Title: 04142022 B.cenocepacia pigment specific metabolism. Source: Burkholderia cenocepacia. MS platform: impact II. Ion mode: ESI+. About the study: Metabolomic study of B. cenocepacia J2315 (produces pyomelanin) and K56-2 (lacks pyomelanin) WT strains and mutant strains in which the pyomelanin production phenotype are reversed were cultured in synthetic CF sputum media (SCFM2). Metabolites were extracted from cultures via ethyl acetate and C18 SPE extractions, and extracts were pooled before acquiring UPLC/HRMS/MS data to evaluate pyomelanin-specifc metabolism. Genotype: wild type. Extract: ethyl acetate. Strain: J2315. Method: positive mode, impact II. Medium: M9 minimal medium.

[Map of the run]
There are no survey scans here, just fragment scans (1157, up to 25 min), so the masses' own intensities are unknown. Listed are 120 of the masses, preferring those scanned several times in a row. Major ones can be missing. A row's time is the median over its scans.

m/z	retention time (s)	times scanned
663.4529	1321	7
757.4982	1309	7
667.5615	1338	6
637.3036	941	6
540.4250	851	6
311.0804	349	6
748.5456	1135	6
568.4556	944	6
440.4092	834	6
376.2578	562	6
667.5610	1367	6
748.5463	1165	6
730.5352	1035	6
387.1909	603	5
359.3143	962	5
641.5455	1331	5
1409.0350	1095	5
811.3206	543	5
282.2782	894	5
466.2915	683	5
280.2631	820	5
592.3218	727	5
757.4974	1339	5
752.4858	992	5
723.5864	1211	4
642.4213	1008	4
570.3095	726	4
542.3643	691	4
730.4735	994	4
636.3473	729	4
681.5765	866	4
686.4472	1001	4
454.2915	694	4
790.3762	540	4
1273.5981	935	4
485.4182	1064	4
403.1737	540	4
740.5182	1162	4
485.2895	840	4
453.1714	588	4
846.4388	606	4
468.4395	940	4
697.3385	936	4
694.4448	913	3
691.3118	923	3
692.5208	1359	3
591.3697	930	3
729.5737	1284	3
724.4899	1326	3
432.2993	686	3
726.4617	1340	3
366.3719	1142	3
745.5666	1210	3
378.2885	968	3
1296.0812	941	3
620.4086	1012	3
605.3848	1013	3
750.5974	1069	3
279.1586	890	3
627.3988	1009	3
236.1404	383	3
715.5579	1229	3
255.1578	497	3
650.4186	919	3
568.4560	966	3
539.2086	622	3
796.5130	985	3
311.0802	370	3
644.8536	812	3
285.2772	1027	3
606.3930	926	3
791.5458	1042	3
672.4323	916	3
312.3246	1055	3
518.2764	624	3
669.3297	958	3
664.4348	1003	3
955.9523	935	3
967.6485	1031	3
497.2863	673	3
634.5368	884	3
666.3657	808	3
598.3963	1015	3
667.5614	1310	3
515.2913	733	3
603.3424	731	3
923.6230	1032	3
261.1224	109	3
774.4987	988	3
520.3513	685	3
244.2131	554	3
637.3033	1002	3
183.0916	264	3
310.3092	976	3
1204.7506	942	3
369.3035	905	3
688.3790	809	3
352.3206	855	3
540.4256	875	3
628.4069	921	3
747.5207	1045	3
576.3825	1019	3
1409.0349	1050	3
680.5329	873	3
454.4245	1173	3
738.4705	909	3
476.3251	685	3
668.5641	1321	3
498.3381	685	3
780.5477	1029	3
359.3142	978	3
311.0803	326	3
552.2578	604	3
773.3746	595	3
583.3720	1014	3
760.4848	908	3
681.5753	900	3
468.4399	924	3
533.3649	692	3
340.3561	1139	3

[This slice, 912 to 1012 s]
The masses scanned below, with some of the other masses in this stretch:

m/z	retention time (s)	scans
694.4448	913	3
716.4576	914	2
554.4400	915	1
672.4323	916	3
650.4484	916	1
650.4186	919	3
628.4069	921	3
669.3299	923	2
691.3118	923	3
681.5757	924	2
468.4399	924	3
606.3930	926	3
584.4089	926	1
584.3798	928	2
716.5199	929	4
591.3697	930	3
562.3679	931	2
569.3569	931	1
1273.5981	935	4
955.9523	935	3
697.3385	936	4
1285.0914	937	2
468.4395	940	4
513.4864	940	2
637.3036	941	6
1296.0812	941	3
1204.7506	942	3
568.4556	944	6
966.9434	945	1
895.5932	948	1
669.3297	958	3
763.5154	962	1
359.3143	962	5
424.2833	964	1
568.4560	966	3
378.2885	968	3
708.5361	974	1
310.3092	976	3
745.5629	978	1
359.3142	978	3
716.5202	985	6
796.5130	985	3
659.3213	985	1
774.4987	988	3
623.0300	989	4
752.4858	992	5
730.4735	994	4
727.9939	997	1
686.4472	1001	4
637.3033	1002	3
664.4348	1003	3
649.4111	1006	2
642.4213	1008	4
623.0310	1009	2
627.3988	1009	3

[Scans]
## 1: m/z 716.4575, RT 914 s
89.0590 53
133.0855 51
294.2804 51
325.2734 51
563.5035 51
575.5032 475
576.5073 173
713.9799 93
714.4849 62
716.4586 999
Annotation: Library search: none. No confident formula. Small ions: 89.0590 C4H9O2+.

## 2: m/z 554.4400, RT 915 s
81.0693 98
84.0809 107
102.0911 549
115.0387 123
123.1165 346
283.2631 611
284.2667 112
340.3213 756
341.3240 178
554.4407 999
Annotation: The ion is C32H60NO6+. Confidence 0.96. Class: Fatty Acyls.
Peaks:
- 554.4407: C32H60NO6+ (precursor)
- 340.3213: C21H42NO2+
- 283.2631: C18H35O2+
- 123.1165: C9H15+
- 115.0387: C5H7O3+
- 102.0911: C5H12NO+
- 84.0809: C5H10N+
- 81.0693: C6H9+

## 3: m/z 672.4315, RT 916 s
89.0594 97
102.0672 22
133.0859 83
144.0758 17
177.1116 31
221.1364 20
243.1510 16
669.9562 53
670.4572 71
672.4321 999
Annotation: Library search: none. No confident formula. Small ions: 89.0594 C4H9O2+. Often a marker: 89.0594 (polyethylene glycol unit); isomers are possible.

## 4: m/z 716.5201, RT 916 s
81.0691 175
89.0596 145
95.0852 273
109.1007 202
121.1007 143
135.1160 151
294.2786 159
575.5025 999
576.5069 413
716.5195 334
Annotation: [M+H]+ of PE 34:2, C39H74NO8P (rule-based lipid annotation). Only the total of carbons and double bonds is known.
Peaks:
- 716.5195: C39H75NO8P+ (precursor)
- 575.5025: C37H67O4+
- 294.2786: C19H36NO+
- 135.1160: C10H15+
- 121.1007: C9H13+
- 109.1007: C8H13+
- 95.0852: C7H11+
- 81.0691: C6H9+

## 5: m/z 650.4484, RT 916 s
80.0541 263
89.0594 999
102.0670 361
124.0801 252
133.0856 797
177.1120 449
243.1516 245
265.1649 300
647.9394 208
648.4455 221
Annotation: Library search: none. No confident formula. Small ions: 89.0594 C4H9O2+. Often a marker: 89.0594 (polyethylene glycol unit); isomers are possible.

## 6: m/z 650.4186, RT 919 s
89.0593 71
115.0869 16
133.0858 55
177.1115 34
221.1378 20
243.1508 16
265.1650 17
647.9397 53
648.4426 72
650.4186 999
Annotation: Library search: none. No confident formula. Small ions: 115.0869 C5H11N2O+, 89.0593 C4H9O2+. Often a marker: 89.0593 (polyethylene glycol unit); isomers are possible.

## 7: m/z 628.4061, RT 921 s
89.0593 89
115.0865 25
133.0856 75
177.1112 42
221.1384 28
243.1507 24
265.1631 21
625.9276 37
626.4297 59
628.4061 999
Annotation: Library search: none. No confident formula. Small ions: 115.0865 C5H11N2O+, 89.0593 C4H9O2+. Often a marker: 89.0593 (polyethylene glycol unit); isomers are possible.

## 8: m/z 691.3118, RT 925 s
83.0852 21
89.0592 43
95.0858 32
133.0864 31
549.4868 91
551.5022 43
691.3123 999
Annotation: Ion formula probably C34H54NaO9P2+. Another ion of the same compound would help confirm this.

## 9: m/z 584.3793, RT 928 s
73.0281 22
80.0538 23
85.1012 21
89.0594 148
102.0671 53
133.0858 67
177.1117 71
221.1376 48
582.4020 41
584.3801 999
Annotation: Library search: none. Tentative formulas, best first: C31H54NO9+, score 0.24. Small ions: 89.0594 C4H9O2+, 85.1012 C6H13+, 73.0281 C3H5O2+. Often a marker: 89.0594 (polyethylene glycol unit); isomers are possible.

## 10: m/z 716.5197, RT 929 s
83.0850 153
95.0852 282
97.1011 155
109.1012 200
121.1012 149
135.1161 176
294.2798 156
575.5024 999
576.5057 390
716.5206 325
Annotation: phosphatidylethanolamine; PE 34:2; C39H74NO8P; [M+H]+. Only the total of carbons and double bonds is known.
Peaks:
- 716.5206: C39H75NO8P+ (precursor)
- 575.5024: C37H67O4+
- 294.2798: C19H36NO+
- 135.1161: C10H15+
- 121.1012: C9H13+
- 109.1012: C8H13+
- 97.1011: C7H13+
- 95.0852: C7H11+
- 83.0850: C6H11+

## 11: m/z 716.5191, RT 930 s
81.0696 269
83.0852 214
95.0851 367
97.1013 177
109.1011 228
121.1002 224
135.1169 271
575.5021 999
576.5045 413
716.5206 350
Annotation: phosphatidylethanolamine; PE 34:2; C39H74NO8P; [M+H]+. Only the total of carbons and double bonds is known.
Peaks:
- 716.5206: C39H75NO8P+ (precursor)
- 575.5021: C37H67O4+
- 135.1169: C10H15+
- 121.1002: C9H13+
- 109.1011: C8H13+
- 97.1013: C7H13+
- 95.0851: C7H11+
- 83.0852: C6H11+
- 81.0696: C6H9+

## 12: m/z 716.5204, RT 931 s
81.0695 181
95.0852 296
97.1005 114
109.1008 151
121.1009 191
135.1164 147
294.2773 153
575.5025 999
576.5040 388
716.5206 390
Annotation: phosphatidylethanolamine; PE 34:2; C39H74NO8P; [M+H]+. Only the total of carbons and double bonds is known.
Peaks:
- 716.5206: C39H75NO8P+ (precursor)
- 575.5025: C37H67O4+
- 294.2773: C19H36NO+
- 135.1164: C10H15+
- 121.1009: C9H13+
- 109.1008: C8H13+
- 97.1005: C7H13+
- 95.0852: C7H11+
- 81.0695: C6H9+

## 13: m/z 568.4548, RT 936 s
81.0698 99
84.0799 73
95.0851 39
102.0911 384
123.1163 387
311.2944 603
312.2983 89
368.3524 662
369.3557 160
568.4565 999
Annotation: C33H62NO6+; most likely C33H61NO6 as [M+H]+. No structure assigned. Confidence 0.96. Class: Fatty Acyls.
Peaks:
- 568.4565: C33H62NO6+ (precursor)
- 368.3524: C23H46NO2+
- 311.2944: C20H39O2+
- 123.1163: C9H15+
- 102.0911: C5H12NO+
- 95.0851: C7H11+
- 84.0799: C5H10N+
- 81.0698: C6H9+
Ranked candidates for C33H61NO6 [M+H]+:
- CCCCCCCCCCCCCCCCCC(=O)OCCN1C(C)(C)CC(OC(=O)CCC(=O)O)CC1(C)C (in silico) 22%
- something else 78%

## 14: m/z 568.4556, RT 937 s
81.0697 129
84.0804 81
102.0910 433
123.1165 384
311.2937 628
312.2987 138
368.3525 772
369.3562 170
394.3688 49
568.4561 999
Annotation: C33H62NO6+; most likely C33H61NO6 as [M+H]+. No structure assigned. Confidence 0.97. Class: Fatty Acyls.
Peaks:
- 568.4561: C33H62NO6+ (precursor)
- 394.3688: C25H48NO2+
- 368.3525: C23H46NO2+
- 311.2937: C20H39O2+
- 123.1165: C9H15+
- 102.0910: C5H12NO+
- 84.0804: C5H10N+
- 81.0697: C6H9+
Ranked candidates for C33H61NO6 [M+H]+:
- CCCCCCCCCCCCCCCCCC(=O)OCCN1C(C)(C)CC(OC(=O)CCC(=O)O)CC1(C)C (in silico) 22%
- something else 78%

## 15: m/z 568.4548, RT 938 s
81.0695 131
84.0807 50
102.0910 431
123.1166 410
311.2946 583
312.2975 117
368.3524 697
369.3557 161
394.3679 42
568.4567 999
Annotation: C33H62NO6+; most likely C33H61NO6 as [M+H]+. No structure assigned. Confidence 0.96. Class: Fatty Acyls.
Peaks:
- 568.4567: C33H62NO6+ (precursor)
- 394.3679: C25H48NO2+
- 368.3524: C23H46NO2+
- 311.2946: C20H39O2+
- 123.1166: C9H15+
- 102.0910: C5H12NO+
- 84.0807: C5H10N+
- 81.0695: C6H9+
Ranked candidates for C33H61NO6 [M+H]+:
- CCCCCCCCCCCCCCCCCC(=O)OCCN1C(C)(C)CC(OC(=O)CCC(=O)O)CC1(C)C (in silico) 22%
- something else 78%

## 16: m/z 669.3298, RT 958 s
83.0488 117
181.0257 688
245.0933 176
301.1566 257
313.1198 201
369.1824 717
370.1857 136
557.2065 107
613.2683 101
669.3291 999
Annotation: Ion formula probably C34H55O9P2+. Confidence 0.57.
Peaks:
- 669.3291: C34H55O9P2+ (precursor)
- 613.2683: C30H47O9P2+
- 557.2065: C26H39O9P2+
- 369.1824: C19H30O5P+
- 245.0933: C11H18O4P+
- 181.0257: C5H10O5P+
- 83.0488: C5H7O+

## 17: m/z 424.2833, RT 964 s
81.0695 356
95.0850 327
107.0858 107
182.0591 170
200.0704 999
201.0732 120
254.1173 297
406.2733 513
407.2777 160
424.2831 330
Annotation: C27H38NO3+; most likely C27H37NO3 as [M+H]+. No structure assigned. Confidence 0.76.
Peaks:
- 424.2831: C27H38NO3+ (precursor)
- 406.2733: C27H36NO2+
- 254.1173: C16H16NO2+
- 200.0704: C12H10NO2+
- 182.0591: C12H8NO+
- 107.0858: C8H11+
- 95.0850: C7H11+
- 81.0695: C6H9+
Ranked candidates for C27H37NO3 [M+H]+:
- CC1c2ccc3c(c2C2(O)CC4CCC1N2C4)CC1C3CC(O)C2CC(O)CCC21C 34%
- something else 66%

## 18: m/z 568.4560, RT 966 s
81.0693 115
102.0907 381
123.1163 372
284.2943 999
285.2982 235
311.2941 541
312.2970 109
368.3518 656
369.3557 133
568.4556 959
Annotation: C33H62NO6+; most likely C33H61NO6 as [M+H]+. No structure assigned. This scan alone may not settle the call. Confidence 0.90.
Peaks:
- 568.4556: C33H62NO6+ (precursor)
- 368.3518: C23H46NO2+
- 311.2941: C20H39O2+
- 284.2943: C18H38NO+
- 123.1163: C9H15+
- 102.0907: C5H12NO+
- 81.0693: C6H9+
Ranked candidates for C33H61NO6 [M+H]+:
- CCCCCCCCCCCCCCCCCC(=O)OCCN1C(C)(C)CC(OC(=O)CCC(=O)O)CC1(C)C (in silico) 20%
- something else 80%

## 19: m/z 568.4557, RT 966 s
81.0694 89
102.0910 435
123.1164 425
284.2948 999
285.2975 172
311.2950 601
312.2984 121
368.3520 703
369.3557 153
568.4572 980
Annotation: C33H62NO6+; most likely C33H61NO6 as [M+H]+. No structure assigned. This scan alone may not settle the call. Confidence 0.88.
Peaks:
- 568.4572: C33H62NO6+ (precursor)
- 368.3520: C23H46NO2+
- 311.2950: C20H39O2+
- 284.2948: C18H38NO+
- 123.1164: C9H15+
- 102.0910: C5H12NO+
- 81.0694: C6H9+
Ranked candidates for C33H61NO6 [M+H]+:
- CCCCCCCCCCCCCCCCCC(=O)OCCN1C(C)(C)CC(OC(=O)CCC(=O)O)CC1(C)C (in silico) 18%
- something else 82%

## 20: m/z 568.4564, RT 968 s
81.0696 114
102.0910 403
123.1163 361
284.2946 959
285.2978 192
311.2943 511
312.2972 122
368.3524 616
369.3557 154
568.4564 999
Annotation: C33H62NO6+; most likely C33H61NO6 as [M+H]+. No structure assigned. Confidence 0.91. Class: Fatty Acyls. This scan alone may not settle the call.
Peaks:
- 568.4564: C33H62NO6+ (precursor)
- 368.3524: C23H46NO2+
- 311.2943: C20H39O2+
- 284.2946: C18H38NO+
- 123.1163: C9H15+
- 102.0910: C5H12NO+
- 81.0696: C6H9+
Ranked candidates for C33H61NO6 [M+H]+:
- CCCCCCCCCCCCCCCCCC(=O)OCCN1C(C)(C)CC(OC(=O)CCC(=O)O)CC1(C)C (in silico) 20%
- something else 80%

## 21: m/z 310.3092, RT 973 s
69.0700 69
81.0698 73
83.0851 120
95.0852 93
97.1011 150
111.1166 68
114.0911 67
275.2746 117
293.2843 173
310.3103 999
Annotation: Probably FA 20:1 amide, C20H39NO, as [M+H]+. Confidence 0.89.
Peaks:
- 310.3103: C20H40NO+ (precursor)
- 293.2843: C20H37O+
- 275.2746: C20H35+
- 114.0911: C6H12NO+
- 111.1166: C8H15+
- 97.1011: C7H13+
- 95.0852: C7H11+
- 83.0851: C6H11+
- 81.0698: C6H9+
- 69.0700: C5H9+

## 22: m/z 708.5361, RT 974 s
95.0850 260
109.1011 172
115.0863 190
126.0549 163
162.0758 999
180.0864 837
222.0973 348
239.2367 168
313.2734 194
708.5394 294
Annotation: Level 3: C41H73NO8 | [M+H]+ | Bacteriohopanetetrol carbapseudopentose ether or isomer | CC(CCC(O)C(O)C(O)COC1C(N)C(O)C(O)C1(O)CO)C1CCC2(C)C1CCC1(C)C2CCC2C3(C)CCCC(C)(C)C3CCC21C.
Peaks:
- 708.5394: C41H74NO8+ (precursor)
- 222.0973: C8H16NO6+
- 180.0864: C6H14NO5+
- 162.0758: C6H12NO4+
- 126.0549: C6H8NO2+
- 109.1011: C8H13+
- 95.0850: C7H11+

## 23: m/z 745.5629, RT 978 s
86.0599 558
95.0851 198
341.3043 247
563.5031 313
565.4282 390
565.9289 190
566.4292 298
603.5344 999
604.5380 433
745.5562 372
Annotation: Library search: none. No confident formula. Small ions: 95.0851 C7H11+, 86.0599 C4H8NO+.

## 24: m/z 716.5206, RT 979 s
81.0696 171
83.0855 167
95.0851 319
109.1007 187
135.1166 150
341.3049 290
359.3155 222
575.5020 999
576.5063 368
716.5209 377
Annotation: PE 34:2, C39H74NO8P, [M+H]+; phosphatidylethanolamine by its class-specific fragments.
Peaks:
- 716.5209: C39H75NO8P+ (precursor)
- 575.5020: C37H67O4+
- 359.3155: C21H43O4+
- 341.3049: C21H41O3+
- 135.1166: C10H15+
- 109.1007: C8H13+
- 95.0851: C7H11+
- 83.0855: C6H11+
- 81.0696: C6H9+

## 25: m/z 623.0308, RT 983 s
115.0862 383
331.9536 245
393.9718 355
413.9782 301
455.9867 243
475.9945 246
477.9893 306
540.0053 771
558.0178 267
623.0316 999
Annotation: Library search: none. No confident formula. Small ions: 115.0862 C5H11N2O+.

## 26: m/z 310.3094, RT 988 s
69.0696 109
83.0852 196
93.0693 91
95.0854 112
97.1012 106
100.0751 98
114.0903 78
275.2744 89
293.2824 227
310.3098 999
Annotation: Probably FA 20:1 amide, C20H39NO, as [M+H]+. Confidence 0.89.
Peaks:
- 310.3098: C20H40NO+ (precursor)
- 293.2824: C20H37O+
- 275.2744: C20H35+
- 114.0903: C6H12NO+
- 100.0751: C5H10NO+
- 97.1012: C7H13+
- 95.0854: C7H11+
- 93.0693: C7H9+
- 83.0852: C6H11+
- 69.0696: C5H9+

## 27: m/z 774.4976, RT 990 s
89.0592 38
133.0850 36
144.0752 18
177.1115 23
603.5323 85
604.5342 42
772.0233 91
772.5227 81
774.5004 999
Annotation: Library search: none. No confident formula. Small ions: 144.0752 C5H10N3O2+, 89.0592 C4H9O2+. Often a marker: 89.0592 (polyethylene glycol unit); isomers are possible.

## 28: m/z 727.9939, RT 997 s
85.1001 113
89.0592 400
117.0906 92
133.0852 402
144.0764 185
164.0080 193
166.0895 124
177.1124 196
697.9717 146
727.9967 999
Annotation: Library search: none. No confident formula. Small ions: 89.0592 C4H9O2+, 85.1001 C6H13+. Often a marker: 89.0592 (polyethylene glycol unit); isomers are possible.

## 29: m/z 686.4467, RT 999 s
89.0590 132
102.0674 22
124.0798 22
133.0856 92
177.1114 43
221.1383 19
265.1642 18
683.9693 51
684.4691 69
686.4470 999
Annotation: Ion formula probably C36H64NO11+. This spectrum alone may not be enough to confirm it. Confidence 0.70.
Peaks:
- 686.4470: C36H64NO11+ (precursor)
- 265.1642: C12H25O6+
- 221.1383: C10H21O5+
- 177.1114: C8H17O4+
- 133.0856: C6H13O3+
- 89.0590: C4H9O2+

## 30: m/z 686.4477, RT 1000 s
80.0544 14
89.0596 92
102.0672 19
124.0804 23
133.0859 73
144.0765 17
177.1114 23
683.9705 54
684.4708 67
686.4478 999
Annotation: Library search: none. No confident formula. Small ions: 89.0596 C4H9O2+. Often a marker: 89.0596 (polyethylene glycol unit); isomers are possible.

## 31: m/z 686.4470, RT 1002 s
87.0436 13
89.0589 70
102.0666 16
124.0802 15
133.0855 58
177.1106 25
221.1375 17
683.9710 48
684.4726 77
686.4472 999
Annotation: Ion formula probably C36H64NO11+. This spectrum alone may not be enough to confirm it. Confidence 0.53.
Peaks:
- 686.4472: C36H64NO11+ (precursor)
- 221.1375: C10H21O5+
- 177.1106: C8H17O4+
- 133.0855: C6H13O3+
- 89.0589: C4H9O2+
- 87.0436: C4H7O2+

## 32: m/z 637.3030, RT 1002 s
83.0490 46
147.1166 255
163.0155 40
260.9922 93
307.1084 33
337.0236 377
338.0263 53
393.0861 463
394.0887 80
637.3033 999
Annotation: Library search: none. No confident formula. Small ions: 147.1166 C11H15+.

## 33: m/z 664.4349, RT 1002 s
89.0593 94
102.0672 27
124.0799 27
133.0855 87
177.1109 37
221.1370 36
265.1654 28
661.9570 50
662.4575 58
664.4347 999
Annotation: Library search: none. No confident formula. Small ions: 89.0593 C4H9O2+. Often a marker: 89.0593 (polyethylene glycol unit); isomers are possible.

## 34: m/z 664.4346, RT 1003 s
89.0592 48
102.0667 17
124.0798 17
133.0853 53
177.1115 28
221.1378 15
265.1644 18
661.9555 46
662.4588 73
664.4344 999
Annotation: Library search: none. No confident formula. Small ions: 89.0592 C4H9O2+. Often a marker: 89.0592 (polyethylene glycol unit); isomers are possible.

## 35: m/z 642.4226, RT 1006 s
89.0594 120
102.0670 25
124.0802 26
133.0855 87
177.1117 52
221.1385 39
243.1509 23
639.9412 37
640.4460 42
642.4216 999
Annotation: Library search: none. No confident formula. Small ions: 89.0594 C4H9O2+. Often a marker: 89.0594 (polyethylene glycol unit); isomers are possible.

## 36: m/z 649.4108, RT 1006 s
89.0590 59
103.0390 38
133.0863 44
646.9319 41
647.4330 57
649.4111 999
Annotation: Ion formula probably C31H62NaO12+. Confidence 0.60.
Peaks:
- 649.4111: C31H62NaO12+ (precursor)
- 133.0863: C6H13O3+
- 103.0390: C4H7O3+
- 89.0590: C4H9O2+
Ranked candidates for C31H62O12 [M+Na]+:
- CCCCCCCCCCCOCCOCCOCCOCCOCCOCCOCCOCCOCCOCC(=O)O 40%
- something else 60%

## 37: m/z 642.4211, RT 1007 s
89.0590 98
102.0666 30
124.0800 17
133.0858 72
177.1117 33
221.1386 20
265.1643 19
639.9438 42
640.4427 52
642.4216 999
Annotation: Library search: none. No confident formula. Small ions: 89.0590 C4H9O2+. Often a marker: 89.0590 (polyethylene glycol unit); isomers are possible.

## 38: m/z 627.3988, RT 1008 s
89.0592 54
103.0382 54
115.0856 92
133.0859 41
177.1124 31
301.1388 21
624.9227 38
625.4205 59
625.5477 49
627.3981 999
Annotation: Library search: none. No confident formula. Small ions: 115.0856 C5H11N2O+, 103.0382 C4H7O3+, 89.0592 C4H9O2+. Often a marker: 89.0592 (polyethylene glycol unit); isomers are possible.

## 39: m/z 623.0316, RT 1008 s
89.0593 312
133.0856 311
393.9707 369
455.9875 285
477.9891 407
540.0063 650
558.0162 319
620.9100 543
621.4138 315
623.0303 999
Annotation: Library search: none. No confident formula. Small ions: 89.0593 C4H9O2+. Often a marker: 89.0593 (polyethylene glycol unit); isomers are possible.

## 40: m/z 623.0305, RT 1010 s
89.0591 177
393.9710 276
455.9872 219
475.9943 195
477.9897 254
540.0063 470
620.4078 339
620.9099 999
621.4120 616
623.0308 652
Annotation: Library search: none. No confident formula. Small ions: 89.0591 C4H9O2+. Often a marker: 89.0591 (polyethylene glycol unit); isomers are possible.

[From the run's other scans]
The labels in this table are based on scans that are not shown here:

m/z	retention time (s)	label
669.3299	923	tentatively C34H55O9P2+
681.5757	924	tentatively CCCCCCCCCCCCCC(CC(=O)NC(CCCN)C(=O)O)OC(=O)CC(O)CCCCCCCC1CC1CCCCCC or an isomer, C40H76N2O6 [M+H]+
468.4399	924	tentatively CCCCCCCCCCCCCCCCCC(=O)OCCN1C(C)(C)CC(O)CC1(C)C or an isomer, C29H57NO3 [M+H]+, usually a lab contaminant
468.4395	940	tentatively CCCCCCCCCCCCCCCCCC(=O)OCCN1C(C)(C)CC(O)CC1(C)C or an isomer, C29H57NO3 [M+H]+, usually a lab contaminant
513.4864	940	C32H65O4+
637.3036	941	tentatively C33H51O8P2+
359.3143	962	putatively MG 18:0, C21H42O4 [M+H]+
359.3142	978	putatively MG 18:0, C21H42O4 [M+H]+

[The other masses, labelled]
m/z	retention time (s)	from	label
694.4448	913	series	likely a PEG-type polymer or detergent, one of a series 44.026 Da apart in neutral mass
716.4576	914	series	likely a PEG-type polymer or detergent, one of a series 44.026 Da apart in neutral mass
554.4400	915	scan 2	C32H60NO6+
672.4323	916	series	likely a PEG-type polymer or detergent, one of a series 44.026 Da apart in neutral mass
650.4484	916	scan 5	not assigned
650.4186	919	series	likely a PEG-type polymer or detergent, one of a series 44.026 Da apart in neutral mass
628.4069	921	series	likely a PEG-type polymer or detergent, one of a series 44.026 Da apart in neutral mass
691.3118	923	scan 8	tentatively C34H54NaO9P2+
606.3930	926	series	likely a PEG-type polymer or detergent, one of a series 44.026 Da apart in neutral mass
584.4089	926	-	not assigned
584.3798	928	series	likely a PEG-type polymer or detergent, one of a series 44.026 Da apart in neutral mass
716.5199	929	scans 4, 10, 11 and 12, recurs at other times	PE 34:2, C39H74NO8P [M+H]+ (perhaps background, or a peak's tail)
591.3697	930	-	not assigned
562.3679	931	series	likely a PEG-type polymer or detergent, one of a series 44.026 Da apart in neutral mass
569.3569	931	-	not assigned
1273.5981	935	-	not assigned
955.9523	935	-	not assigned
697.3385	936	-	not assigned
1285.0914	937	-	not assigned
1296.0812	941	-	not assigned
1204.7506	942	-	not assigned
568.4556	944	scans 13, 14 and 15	probably C33H61NO6 [M+H]+
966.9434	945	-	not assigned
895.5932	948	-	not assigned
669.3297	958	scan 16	tentatively C34H55O9P2+
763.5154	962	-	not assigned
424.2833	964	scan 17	probably C27H37NO3 [M+H]+
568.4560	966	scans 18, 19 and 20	probably C33H61NO6 [M+H]+
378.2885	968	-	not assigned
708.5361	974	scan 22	tentatively Bacteriohopanetetrol carbapseudopentose ether or an isomer, C41H73NO8 [M+H]+
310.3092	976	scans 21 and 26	likely FA 20:1 amide, C20H39NO [M+H]+, usually a lab contaminant
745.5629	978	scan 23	not assigned
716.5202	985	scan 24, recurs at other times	PE 34:2, C39H74NO8P [M+H]+ (perhaps background, or a peak's tail)
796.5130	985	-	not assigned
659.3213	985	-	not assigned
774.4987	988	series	likely a PEG-type polymer or detergent, one of a series 44.026 Da apart in neutral mass
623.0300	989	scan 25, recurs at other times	not assigned (perhaps background, or a peak's tail)
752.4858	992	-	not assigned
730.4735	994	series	likely a PEG-type polymer or detergent, one of a series 44.026 Da apart in neutral mass
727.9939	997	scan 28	not assigned
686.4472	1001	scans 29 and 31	tentatively C36H64NO11+, in a PEG-type series, so probably a contaminant
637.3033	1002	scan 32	not assigned
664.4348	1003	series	likely a PEG-type polymer or detergent, one of a series 44.026 Da apart in neutral mass
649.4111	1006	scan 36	tentatively C31H62NaO12+, in a PEG-type series, so probably a contaminant
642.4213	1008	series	likely a PEG-type polymer or detergent, one of a series 44.026 Da apart in neutral mass
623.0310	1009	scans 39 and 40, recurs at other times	not assigned (perhaps background, or a peak's tail)
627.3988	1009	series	likely a PEG-type polymer or detergent, one of a series 44.026 Da apart in neutral mass